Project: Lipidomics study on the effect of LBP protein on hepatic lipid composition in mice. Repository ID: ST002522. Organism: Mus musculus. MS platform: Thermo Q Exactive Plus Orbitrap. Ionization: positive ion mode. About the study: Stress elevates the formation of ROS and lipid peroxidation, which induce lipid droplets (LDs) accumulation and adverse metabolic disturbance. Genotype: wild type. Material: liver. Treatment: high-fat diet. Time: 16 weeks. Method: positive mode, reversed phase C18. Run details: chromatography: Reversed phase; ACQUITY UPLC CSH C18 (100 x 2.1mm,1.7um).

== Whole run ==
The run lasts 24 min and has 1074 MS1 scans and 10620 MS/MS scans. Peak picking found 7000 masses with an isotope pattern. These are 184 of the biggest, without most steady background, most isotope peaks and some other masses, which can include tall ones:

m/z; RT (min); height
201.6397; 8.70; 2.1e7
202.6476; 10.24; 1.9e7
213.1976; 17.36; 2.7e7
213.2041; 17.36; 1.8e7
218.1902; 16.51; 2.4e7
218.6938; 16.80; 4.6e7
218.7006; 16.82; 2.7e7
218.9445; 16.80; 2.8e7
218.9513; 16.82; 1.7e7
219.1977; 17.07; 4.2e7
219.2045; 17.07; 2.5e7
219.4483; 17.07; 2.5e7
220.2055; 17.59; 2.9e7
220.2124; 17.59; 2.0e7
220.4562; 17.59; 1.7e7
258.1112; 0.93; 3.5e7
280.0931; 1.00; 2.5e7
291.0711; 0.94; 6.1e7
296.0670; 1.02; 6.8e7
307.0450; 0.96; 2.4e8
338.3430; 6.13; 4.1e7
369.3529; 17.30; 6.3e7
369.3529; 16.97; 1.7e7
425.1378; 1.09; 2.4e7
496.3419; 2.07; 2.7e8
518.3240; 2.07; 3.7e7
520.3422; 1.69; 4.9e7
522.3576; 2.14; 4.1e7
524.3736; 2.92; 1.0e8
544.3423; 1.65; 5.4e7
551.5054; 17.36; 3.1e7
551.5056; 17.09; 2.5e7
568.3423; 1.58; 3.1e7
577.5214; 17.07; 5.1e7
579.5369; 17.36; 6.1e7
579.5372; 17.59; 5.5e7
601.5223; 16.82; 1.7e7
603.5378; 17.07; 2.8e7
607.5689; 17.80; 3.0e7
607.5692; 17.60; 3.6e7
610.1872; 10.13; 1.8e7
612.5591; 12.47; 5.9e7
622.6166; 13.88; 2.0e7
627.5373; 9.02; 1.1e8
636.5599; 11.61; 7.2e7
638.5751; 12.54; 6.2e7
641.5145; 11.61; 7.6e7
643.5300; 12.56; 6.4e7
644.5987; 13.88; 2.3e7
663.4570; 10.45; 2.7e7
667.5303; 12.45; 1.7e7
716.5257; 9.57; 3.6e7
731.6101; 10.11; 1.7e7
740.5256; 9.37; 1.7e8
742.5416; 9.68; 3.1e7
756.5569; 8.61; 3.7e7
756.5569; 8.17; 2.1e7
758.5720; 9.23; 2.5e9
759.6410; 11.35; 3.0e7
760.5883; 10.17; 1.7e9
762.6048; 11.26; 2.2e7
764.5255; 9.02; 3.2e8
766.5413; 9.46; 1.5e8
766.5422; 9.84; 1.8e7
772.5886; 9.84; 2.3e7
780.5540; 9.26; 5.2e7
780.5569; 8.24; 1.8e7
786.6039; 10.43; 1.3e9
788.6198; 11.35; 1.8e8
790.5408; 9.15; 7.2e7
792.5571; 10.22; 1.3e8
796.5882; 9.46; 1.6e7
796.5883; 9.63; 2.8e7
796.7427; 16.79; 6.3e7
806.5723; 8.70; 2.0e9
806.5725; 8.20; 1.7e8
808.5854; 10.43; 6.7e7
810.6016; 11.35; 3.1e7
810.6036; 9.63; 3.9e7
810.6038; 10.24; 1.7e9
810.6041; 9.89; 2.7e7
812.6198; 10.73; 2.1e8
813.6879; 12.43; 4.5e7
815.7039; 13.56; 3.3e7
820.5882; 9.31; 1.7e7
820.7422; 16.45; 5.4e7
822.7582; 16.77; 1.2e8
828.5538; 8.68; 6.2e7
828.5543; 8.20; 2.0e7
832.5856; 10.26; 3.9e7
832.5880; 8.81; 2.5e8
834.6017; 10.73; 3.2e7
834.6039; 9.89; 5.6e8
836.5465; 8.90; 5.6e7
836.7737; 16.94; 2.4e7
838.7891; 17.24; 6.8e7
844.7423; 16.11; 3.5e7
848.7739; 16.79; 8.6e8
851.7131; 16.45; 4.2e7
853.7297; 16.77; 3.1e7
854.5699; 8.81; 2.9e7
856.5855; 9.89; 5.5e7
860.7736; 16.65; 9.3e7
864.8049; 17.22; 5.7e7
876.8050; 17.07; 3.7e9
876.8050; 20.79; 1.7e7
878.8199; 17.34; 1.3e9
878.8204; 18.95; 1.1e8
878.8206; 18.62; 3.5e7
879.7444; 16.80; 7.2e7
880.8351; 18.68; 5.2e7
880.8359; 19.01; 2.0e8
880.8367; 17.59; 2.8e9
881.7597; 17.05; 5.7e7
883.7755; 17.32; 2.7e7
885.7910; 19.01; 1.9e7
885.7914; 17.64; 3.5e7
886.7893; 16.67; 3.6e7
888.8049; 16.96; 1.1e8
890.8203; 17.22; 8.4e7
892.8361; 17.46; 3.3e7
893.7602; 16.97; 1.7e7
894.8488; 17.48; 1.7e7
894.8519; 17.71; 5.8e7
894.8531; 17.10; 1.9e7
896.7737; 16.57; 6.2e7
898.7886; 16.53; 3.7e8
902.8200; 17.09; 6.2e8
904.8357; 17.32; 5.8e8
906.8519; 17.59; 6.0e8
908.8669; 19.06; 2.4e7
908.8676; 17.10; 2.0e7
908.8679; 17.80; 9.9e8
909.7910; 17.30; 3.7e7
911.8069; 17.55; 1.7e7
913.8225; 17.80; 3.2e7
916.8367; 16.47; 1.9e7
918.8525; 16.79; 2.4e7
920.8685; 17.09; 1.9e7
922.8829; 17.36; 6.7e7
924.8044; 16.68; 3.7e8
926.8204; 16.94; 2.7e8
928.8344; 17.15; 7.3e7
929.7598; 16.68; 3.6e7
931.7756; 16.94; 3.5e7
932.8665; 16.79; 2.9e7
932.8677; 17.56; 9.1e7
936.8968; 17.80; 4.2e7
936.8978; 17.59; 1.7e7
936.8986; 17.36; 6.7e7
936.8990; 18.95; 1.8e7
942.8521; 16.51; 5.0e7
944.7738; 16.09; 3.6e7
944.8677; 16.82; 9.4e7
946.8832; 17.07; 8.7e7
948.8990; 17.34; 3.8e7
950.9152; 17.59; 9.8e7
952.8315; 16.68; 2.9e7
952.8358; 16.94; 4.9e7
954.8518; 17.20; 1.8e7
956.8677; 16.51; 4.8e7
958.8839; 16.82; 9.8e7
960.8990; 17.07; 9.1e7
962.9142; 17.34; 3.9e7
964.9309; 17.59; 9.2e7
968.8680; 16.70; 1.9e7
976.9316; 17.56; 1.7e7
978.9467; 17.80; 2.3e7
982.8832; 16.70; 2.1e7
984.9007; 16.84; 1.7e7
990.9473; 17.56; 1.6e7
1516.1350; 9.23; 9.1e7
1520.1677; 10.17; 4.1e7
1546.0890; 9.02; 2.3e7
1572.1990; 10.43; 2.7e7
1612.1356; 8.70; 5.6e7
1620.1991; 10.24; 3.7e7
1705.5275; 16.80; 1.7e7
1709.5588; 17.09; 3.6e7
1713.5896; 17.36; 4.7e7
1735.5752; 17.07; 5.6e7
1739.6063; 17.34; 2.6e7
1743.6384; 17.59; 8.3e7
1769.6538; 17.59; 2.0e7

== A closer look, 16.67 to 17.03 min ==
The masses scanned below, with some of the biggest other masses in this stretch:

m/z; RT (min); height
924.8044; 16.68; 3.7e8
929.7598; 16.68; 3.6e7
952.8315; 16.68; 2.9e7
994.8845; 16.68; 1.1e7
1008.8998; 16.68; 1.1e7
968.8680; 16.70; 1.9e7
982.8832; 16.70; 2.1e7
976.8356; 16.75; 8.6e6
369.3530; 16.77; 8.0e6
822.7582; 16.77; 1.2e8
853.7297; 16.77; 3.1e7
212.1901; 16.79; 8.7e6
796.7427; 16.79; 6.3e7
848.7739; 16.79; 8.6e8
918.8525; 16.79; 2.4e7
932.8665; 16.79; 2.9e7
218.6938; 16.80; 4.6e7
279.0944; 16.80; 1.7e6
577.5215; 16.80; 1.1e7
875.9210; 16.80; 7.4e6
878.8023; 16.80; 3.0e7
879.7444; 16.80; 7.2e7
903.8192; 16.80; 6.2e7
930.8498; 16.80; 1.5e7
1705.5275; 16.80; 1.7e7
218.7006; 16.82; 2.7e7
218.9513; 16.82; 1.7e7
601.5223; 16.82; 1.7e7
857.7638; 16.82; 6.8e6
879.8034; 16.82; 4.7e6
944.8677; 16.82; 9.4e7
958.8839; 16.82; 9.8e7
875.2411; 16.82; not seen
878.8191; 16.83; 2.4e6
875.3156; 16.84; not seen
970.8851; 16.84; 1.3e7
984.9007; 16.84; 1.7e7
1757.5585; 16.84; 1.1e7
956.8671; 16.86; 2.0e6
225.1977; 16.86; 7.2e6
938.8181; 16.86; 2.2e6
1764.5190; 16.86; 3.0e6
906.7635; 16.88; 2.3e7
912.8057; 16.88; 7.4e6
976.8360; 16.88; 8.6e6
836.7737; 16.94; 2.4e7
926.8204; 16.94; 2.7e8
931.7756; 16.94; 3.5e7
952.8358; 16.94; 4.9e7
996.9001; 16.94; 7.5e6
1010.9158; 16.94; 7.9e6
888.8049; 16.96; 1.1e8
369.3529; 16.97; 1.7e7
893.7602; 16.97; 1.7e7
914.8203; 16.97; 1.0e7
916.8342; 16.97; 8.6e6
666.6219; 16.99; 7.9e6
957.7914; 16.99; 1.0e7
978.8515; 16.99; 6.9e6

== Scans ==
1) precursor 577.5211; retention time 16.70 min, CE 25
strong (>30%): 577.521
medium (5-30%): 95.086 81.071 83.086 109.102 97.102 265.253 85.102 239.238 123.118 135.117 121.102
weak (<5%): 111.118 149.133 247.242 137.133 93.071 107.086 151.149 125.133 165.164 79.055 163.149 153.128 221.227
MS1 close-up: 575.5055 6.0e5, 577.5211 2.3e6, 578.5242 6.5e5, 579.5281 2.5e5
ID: Ion formula C37H69O4+; adduct and structure open. Estimated probability 1.00.
Peak formulas, by exact mass: m/z 79.055 C6H7+; m/z 81.071 C6H9+; m/z 83.086 C6H11+; m/z 85.102 C6H13+; m/z 93.071 C7H9+; m/z 95.086 C7H11+; m/z 97.102 C7H13+; m/z 107.086 C8H11+; m/z 109.102 C8H13+; m/z 111.118 C8H15+; m/z 121.102 C9H13+; m/z 123.118 C9H15+; m/z 125.133 C9H17+; m/z 135.117 C10H15+; m/z 137.133 C10H17+; m/z 149.133 C11H17+; m/z 151.149 C11H19+; m/z 153.128 C10H17O+; m/z 163.149 C12H19+; m/z 221.227 C16H29+; m/z 577.521 C37H69O4+ precursor

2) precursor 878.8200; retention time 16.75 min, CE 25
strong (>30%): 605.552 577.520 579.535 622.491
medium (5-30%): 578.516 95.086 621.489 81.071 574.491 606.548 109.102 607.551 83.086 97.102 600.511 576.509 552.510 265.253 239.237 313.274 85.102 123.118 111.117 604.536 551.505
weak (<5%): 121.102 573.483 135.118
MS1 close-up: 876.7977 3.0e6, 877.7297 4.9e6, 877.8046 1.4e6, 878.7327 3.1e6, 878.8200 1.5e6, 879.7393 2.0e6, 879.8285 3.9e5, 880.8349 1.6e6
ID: Ion formula C55H108NO6+; adduct and structure open. A better scan would help confirm this. The spectrum may be mixed.

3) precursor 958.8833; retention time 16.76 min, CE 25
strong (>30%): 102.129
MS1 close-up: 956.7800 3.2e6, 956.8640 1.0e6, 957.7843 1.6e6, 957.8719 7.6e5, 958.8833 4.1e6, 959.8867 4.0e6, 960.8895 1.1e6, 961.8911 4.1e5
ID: Tentative composition C61H116NO6+. Estimated probability 0.83.

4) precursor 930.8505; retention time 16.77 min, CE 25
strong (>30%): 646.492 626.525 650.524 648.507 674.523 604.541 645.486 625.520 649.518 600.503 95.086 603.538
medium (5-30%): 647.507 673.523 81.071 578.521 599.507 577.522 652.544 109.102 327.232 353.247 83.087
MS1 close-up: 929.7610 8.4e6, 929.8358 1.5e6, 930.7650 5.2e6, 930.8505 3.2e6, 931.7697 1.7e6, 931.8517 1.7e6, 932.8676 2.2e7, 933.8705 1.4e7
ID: Ion formula C59H112NO6+; adduct and structure open. A better scan would help confirm this. The spectrum may be mixed.

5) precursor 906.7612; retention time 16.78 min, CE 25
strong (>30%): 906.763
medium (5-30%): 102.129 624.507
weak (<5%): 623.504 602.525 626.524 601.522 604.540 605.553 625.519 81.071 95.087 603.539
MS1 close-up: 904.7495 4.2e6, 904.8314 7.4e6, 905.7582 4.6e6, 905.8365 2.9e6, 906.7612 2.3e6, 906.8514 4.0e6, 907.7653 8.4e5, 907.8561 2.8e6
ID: Ion formula C57H102NaO6+; adduct and structure open. What was isolated is the M+1 isotope of that ion. The spectrum may be mixed.

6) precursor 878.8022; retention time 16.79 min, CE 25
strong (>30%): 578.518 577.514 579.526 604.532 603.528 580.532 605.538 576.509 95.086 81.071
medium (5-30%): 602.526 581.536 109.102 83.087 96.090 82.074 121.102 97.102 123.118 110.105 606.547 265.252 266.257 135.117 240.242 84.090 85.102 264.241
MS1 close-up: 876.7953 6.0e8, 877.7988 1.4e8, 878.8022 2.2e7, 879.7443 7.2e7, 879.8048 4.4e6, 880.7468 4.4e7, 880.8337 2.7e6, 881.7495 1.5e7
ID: Tentative composition C55H106NO6+. What was isolated is the M+2 isotope of that ion. Estimated probability 0.66.

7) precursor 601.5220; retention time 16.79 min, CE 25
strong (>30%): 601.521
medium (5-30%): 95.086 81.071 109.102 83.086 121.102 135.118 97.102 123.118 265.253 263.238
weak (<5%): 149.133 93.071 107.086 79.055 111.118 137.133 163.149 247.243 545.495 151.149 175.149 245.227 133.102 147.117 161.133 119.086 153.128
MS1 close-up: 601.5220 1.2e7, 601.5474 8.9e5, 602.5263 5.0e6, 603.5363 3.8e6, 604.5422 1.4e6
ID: Ion C39H69O4+, likely [M+H-H2O]+ of C39H70O5; structure open. Estimated probability 0.95.
Peak formulas, by exact mass: m/z 79.055 C6H7+; m/z 81.071 C6H9+; m/z 83.086 C6H11+; m/z 93.071 C7H9+; m/z 95.086 C7H11+; m/z 97.102 C7H13+; m/z 107.086 C8H11+; m/z 109.102 C8H13+; m/z 111.118 C8H15+; m/z 119.086 C9H11+; m/z 121.102 C9H13+; m/z 123.118 C9H15+; m/z 133.102 C10H13+; m/z 135.118 C10H15+; m/z 137.133 C10H17+; m/z 147.117 C11H15+; m/z 149.133 C11H17+; m/z 151.149 C11H19+; m/z 153.128 C10H17O+; m/z 161.133 C12H17+; m/z 163.149 C12H19+; m/z 175.149 C13H19+; m/z 601.521 C39H69O4+ precursor

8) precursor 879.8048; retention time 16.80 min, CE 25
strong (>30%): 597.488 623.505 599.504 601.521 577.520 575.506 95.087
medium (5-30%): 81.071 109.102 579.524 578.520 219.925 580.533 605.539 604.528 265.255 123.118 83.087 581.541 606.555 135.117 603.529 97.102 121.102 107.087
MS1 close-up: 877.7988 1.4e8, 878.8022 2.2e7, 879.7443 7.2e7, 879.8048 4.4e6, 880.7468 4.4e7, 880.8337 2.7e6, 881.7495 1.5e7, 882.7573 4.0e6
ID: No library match. No confident formula. Low-mass fragments fit 135.117 C10H15+, 123.118 C9H15+, 121.102 C9H13+, 109.102 C8H13+, 107.087 C8H11+, 97.102 C7H13+, 95.087 C7H11+, 83.087 C6H11+, 81.071 C6H9+. The spectrum may be mixed.

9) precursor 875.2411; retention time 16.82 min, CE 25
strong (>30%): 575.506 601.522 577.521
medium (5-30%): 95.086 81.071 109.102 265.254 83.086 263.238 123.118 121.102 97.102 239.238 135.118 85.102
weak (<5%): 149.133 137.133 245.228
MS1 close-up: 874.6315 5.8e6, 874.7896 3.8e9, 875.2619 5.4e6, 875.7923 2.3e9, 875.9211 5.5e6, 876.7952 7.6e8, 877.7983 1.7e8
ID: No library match. No confident formula. Low-mass fragments fit 135.118 C10H15+, 123.118 C9H15+, 121.102 C9H13+, 109.102 C8H13+, 97.102 C7H13+, 95.086 C7H11+, 85.102 C6H13+, 83.086 C6H11+, 81.071 C6H9+.

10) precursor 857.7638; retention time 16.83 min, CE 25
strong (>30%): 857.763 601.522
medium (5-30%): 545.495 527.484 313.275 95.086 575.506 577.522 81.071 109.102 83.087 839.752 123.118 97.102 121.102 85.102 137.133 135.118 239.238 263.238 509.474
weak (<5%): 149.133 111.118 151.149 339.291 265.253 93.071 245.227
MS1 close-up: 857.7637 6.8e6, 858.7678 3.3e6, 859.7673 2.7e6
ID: Tentative composition C55H101O6+.

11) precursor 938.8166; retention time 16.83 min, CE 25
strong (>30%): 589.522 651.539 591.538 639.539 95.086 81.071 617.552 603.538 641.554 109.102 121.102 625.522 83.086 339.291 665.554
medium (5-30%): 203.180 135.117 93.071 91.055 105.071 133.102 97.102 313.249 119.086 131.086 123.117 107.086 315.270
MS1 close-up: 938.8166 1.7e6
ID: Tentative composition C58H109NNaO6+. This ion alone may not settle the call. Estimated probability 0.78.
Peak formulas, by exact mass: m/z 81.071 C6H9+; m/z 83.086 C6H11+; m/z 91.055 C7H7+; m/z 93.071 C7H9+; m/z 95.086 C7H11+; m/z 97.102 C7H13+; m/z 105.071 C8H9+; m/z 107.086 C8H11+; m/z 109.102 C8H13+; m/z 119.086 C9H11+; m/z 121.102 C9H13+; m/z 123.117 C9H15+; m/z 131.086 C10H11+; m/z 133.102 C10H13+; m/z 135.117 C10H15+; m/z 315.270 C22H35O+; m/z 339.291 C19H40NaO3+; m/z 617.552 C38H74NaO4+; m/z 625.522 C39H70NaO4+; m/z 639.539 C40H72NaO4+; m/z 651.539 C41H72NaO4+; m/z 665.554 C42H74NaO4+

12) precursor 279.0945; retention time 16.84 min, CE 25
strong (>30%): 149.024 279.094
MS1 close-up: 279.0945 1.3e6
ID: Tentative composition C18H16OP+. A better scan would help confirm this. Some main peaks are unassigned, so the spectrum may be mixed.

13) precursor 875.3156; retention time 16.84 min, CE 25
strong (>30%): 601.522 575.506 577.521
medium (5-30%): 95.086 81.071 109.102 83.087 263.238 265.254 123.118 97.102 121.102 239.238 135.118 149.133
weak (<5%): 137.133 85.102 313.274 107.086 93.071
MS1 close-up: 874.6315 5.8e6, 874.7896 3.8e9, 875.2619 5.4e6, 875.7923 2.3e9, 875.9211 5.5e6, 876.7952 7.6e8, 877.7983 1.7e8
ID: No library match. No confident formula. Low-mass fragments fit 149.133 C11H17+, 135.118 C10H15+, 123.118 C9H15+, 121.102 C9H13+, 109.102 C8H13+, 97.102 C7H13+, 95.086 C7H11+, 83.087 C6H11+, 81.071 C6H9+.

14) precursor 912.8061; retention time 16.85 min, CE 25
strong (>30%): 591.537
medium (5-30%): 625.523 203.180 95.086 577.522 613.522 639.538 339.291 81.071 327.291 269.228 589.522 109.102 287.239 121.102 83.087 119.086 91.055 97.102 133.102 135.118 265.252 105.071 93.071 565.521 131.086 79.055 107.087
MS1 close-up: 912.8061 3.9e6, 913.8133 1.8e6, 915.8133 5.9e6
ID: triacylglycerol; TG 55:5; C58H102O6; [M+NH4]+. Only the total of carbons and double bonds is known.
Peak formulas, by exact mass: m/z 79.055 C6H7+; m/z 81.071 C6H9+; m/z 83.087 C6H11+; m/z 91.055 C7H7+; m/z 93.071 C7H9+; m/z 95.086 C7H11+; m/z 97.102 C7H13+; m/z 105.071 C8H9+; m/z 107.087 C8H11+; m/z 109.102 C8H13+; m/z 119.086 C9H11+; m/z 121.102 C9H13+; m/z 131.086 C10H11+; m/z 133.102 C10H13+; m/z 135.118 C10H15+; m/z 203.180 C15H23+; m/z 269.228 C20H29+; m/z 287.239 C20H31O+; m/z 577.522 C37H69O4+; m/z 589.522 C38H69O4+; m/z 591.537 C38H71O4+; m/z 625.523 C41H69O4+; m/z 639.538 C42H71O4+

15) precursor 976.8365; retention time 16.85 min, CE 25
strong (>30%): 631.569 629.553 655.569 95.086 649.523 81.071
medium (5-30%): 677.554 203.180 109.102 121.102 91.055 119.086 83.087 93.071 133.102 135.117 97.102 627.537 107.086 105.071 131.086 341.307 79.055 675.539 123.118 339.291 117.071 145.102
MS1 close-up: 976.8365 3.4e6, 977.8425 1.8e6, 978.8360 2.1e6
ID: Lipid: TG 60:8 (C63H106O6, [M+NH4]+). Sum composition; the individual chains are not resolved.
Peak formulas, by exact mass: m/z 79.055 C6H7+; m/z 81.071 C6H9+; m/z 83.087 C6H11+; m/z 91.055 C7H7+; m/z 93.071 C7H9+; m/z 95.086 C7H11+; m/z 97.102 C7H13+; m/z 105.071 C8H9+; m/z 107.086 C8H11+; m/z 109.102 C8H13+; m/z 117.071 C9H9+; m/z 119.086 C9H11+; m/z 121.102 C9H13+; m/z 123.118 C9H15+; m/z 131.086 C10H11+; m/z 133.102 C10H13+; m/z 135.117 C10H15+; m/z 145.102 C11H13+; m/z 203.180 C15H23+; m/z 339.291 C21H39O3+; m/z 341.307 C21H41O3+; m/z 629.553 C41H73O4+; m/z 631.569 C41H75O4+; m/z 649.523 C43H69O4+; m/z 675.539 C45H71O4+; m/z 677.554 C45H73O4+

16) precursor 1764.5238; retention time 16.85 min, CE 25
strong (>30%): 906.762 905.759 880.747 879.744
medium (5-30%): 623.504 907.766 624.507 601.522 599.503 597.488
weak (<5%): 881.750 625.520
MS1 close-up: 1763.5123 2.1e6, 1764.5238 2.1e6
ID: Tentative composition C112H204NaO12+. This ion alone may not settle the call. Some main peaks are unassigned, so the spectrum may be mixed.

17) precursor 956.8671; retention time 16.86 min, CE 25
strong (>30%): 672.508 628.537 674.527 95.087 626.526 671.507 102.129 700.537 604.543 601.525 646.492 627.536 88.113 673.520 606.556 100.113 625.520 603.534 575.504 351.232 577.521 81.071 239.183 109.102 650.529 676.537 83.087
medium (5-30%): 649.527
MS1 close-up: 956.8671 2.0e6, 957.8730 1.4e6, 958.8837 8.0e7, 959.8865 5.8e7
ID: Tentative composition C61H114NO6+. A better scan would help confirm this.

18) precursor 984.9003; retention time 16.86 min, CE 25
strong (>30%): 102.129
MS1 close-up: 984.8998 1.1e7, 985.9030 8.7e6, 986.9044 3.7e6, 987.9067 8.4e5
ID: Tentative composition C63H118NO6+. Estimated probability 0.86.

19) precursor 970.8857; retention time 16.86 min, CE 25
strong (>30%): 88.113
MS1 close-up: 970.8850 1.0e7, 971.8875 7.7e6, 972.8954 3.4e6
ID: Tentative composition C62H116NO6+. A better scan would help confirm this. Estimated probability 0.89.

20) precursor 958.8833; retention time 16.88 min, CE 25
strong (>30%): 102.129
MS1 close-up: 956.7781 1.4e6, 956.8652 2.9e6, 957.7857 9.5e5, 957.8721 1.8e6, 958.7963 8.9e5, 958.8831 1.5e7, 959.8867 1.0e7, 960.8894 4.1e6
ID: Ion formula C61H116NO6+; adduct and structure open. Estimated probability 0.91.

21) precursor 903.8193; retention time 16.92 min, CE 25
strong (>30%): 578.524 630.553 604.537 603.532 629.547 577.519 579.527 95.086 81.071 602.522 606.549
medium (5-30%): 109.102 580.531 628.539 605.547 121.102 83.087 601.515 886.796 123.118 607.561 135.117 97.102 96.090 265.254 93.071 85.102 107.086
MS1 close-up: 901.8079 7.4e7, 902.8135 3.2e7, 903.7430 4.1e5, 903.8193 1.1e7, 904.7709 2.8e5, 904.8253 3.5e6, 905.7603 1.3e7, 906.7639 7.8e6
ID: Tentative composition C56H107N2O6+. This ion alone may not settle the call. Estimated probability 0.71.
Peak formulas, by exact mass: m/z 81.071 C6H9+; m/z 83.087 C6H11+; m/z 85.102 C6H13+; m/z 93.071 C7H9+; m/z 95.086 C7H11+; m/z 97.102 C7H13+; m/z 107.086 C8H11+; m/z 109.102 C8H13+; m/z 121.102 C9H13+; m/z 123.118 C9H15+; m/z 135.117 C10H15+; m/z 577.519 C32H69N2O6+; m/z 604.537 C38H70NO4+; m/z 606.549 C38H72NO4+; m/z 630.553 C40H72NO4+; m/z 886.796 C56H104NO6+ loss of NH3

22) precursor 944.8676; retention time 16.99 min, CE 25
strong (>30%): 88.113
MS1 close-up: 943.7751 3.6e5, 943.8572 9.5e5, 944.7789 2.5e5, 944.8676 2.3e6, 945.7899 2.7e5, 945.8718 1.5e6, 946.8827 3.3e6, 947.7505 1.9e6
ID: Tentative composition C60H114NO6+. Estimated probability 0.85.

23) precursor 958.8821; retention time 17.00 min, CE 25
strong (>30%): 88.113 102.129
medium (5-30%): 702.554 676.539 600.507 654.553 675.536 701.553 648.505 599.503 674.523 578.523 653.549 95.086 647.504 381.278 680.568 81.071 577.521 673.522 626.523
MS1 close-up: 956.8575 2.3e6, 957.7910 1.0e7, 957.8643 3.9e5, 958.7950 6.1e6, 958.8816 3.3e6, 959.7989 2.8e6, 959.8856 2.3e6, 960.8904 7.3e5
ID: Tentative composition C61H116NO6+. A better scan would help confirm this. Estimated probability 0.90. The spectrum may be mixed.
Peak formulas, by exact mass: m/z 81.071 C6H9+; m/z 95.086 C7H11+

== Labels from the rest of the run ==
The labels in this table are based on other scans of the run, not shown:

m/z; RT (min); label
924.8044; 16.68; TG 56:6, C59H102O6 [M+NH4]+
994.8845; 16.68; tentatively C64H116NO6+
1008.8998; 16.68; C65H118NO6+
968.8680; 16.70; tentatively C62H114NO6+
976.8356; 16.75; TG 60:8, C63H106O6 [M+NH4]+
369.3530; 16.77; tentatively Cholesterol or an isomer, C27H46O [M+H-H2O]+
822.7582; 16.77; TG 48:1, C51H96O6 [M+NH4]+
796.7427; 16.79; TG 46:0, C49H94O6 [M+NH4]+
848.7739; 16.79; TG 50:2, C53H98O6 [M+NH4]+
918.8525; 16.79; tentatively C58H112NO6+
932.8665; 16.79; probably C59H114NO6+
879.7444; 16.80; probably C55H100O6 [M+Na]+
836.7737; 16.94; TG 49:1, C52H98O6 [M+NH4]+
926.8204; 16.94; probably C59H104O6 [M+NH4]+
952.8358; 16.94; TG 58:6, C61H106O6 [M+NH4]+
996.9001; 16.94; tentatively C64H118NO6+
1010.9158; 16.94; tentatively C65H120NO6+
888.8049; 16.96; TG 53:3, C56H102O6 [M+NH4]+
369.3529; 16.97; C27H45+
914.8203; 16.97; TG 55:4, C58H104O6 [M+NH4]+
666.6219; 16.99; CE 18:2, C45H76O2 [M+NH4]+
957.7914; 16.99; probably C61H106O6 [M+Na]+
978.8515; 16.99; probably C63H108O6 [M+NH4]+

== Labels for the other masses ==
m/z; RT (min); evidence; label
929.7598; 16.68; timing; probably [M+Na]+ of the molecule that gives 924.8044 (TG 56:6)
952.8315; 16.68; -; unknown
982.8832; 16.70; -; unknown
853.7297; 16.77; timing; probably [M+Na]+ of the molecule that gives 848.7739 (TG 50:2)
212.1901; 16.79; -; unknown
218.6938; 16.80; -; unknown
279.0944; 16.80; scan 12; tentatively C18H16OP+ (the spectrum may be mixed)
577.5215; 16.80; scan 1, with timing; C37H69O4+, probably an in-source fragment of the molecule that gives 912.8057 (TG 55:5)
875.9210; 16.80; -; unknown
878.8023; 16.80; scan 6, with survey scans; probably an isotope peak of 874.7894
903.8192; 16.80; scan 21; tentatively C56H107N2O6+
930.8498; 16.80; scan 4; probably C59H112NO6+ (the spectrum may be mixed)
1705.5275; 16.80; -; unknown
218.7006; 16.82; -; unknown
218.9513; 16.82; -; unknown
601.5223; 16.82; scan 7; probably C39H70O5 [M+H-H2O]+
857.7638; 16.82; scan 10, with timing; probably [M+H]+ of the molecule that gives 879.7444 (C55H100O6)
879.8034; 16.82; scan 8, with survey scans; probably an isotope peak of 874.7894
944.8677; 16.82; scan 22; tentatively C60H114NO6+
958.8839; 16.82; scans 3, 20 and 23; tentatively C61H116NO6+
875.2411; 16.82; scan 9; unknown
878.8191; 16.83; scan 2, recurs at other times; probably C55H108NO6+ (the spectrum may be mixed) (perhaps background, or a peak's tail)
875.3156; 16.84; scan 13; unknown
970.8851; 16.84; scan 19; tentatively C62H116NO6+
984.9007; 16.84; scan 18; tentatively C63H118NO6+
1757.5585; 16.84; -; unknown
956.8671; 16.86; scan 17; tentatively C61H114NO6+
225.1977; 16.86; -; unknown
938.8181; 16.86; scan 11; tentatively C58H109NNaO6+
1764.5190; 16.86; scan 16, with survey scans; probably an isotope peak of 1762.5116, and not the ion that its scan alone suggests
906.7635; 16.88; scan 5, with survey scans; probably an isotope peak of 905.7597
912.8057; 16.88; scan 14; TG 55:5, C58H102O6 [M+NH4]+
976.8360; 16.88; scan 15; TG 60:8, C63H106O6 [M+NH4]+
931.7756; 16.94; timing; probably [M+Na]+ of the molecule that gives 926.8204 (C59H104O6)
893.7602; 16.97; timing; probably [M+Na]+ of the molecule that gives 888.8049 (TG 53:3)
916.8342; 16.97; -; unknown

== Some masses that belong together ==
- At 16.68 min, 2 masses probably come from one molecule, TG 56:6 (C59H102O6): 924.8044 [M+NH4]+ and 929.7598 [M+Na]+.
- At 16.79 min, 2 masses probably come from one molecule, TG 50:2 (C53H98O6): 848.7739 [M+NH4]+ and 853.7297 [M+Na]+.
- At 16.80 min, 2 masses probably come from one molecule, C55H100O6: 879.7444 [M+Na]+ and 857.7638 [M+H]+.
- At 16.88 min, 2 masses probably come from one molecule, TG 55:5 (C58H102O6): 912.8057 [M+NH4]+ and 577.5215 fragment.
- At 16.94 min, 2 masses probably come from one molecule, C59H104O6: 926.8204 [M+NH4]+ and 931.7756 [M+Na]+.
- At 16.96 min, 2 masses probably come from one molecule, TG 53:3 (C56H102O6): 888.8049 [M+NH4]+ and 893.7602 [M+Na]+.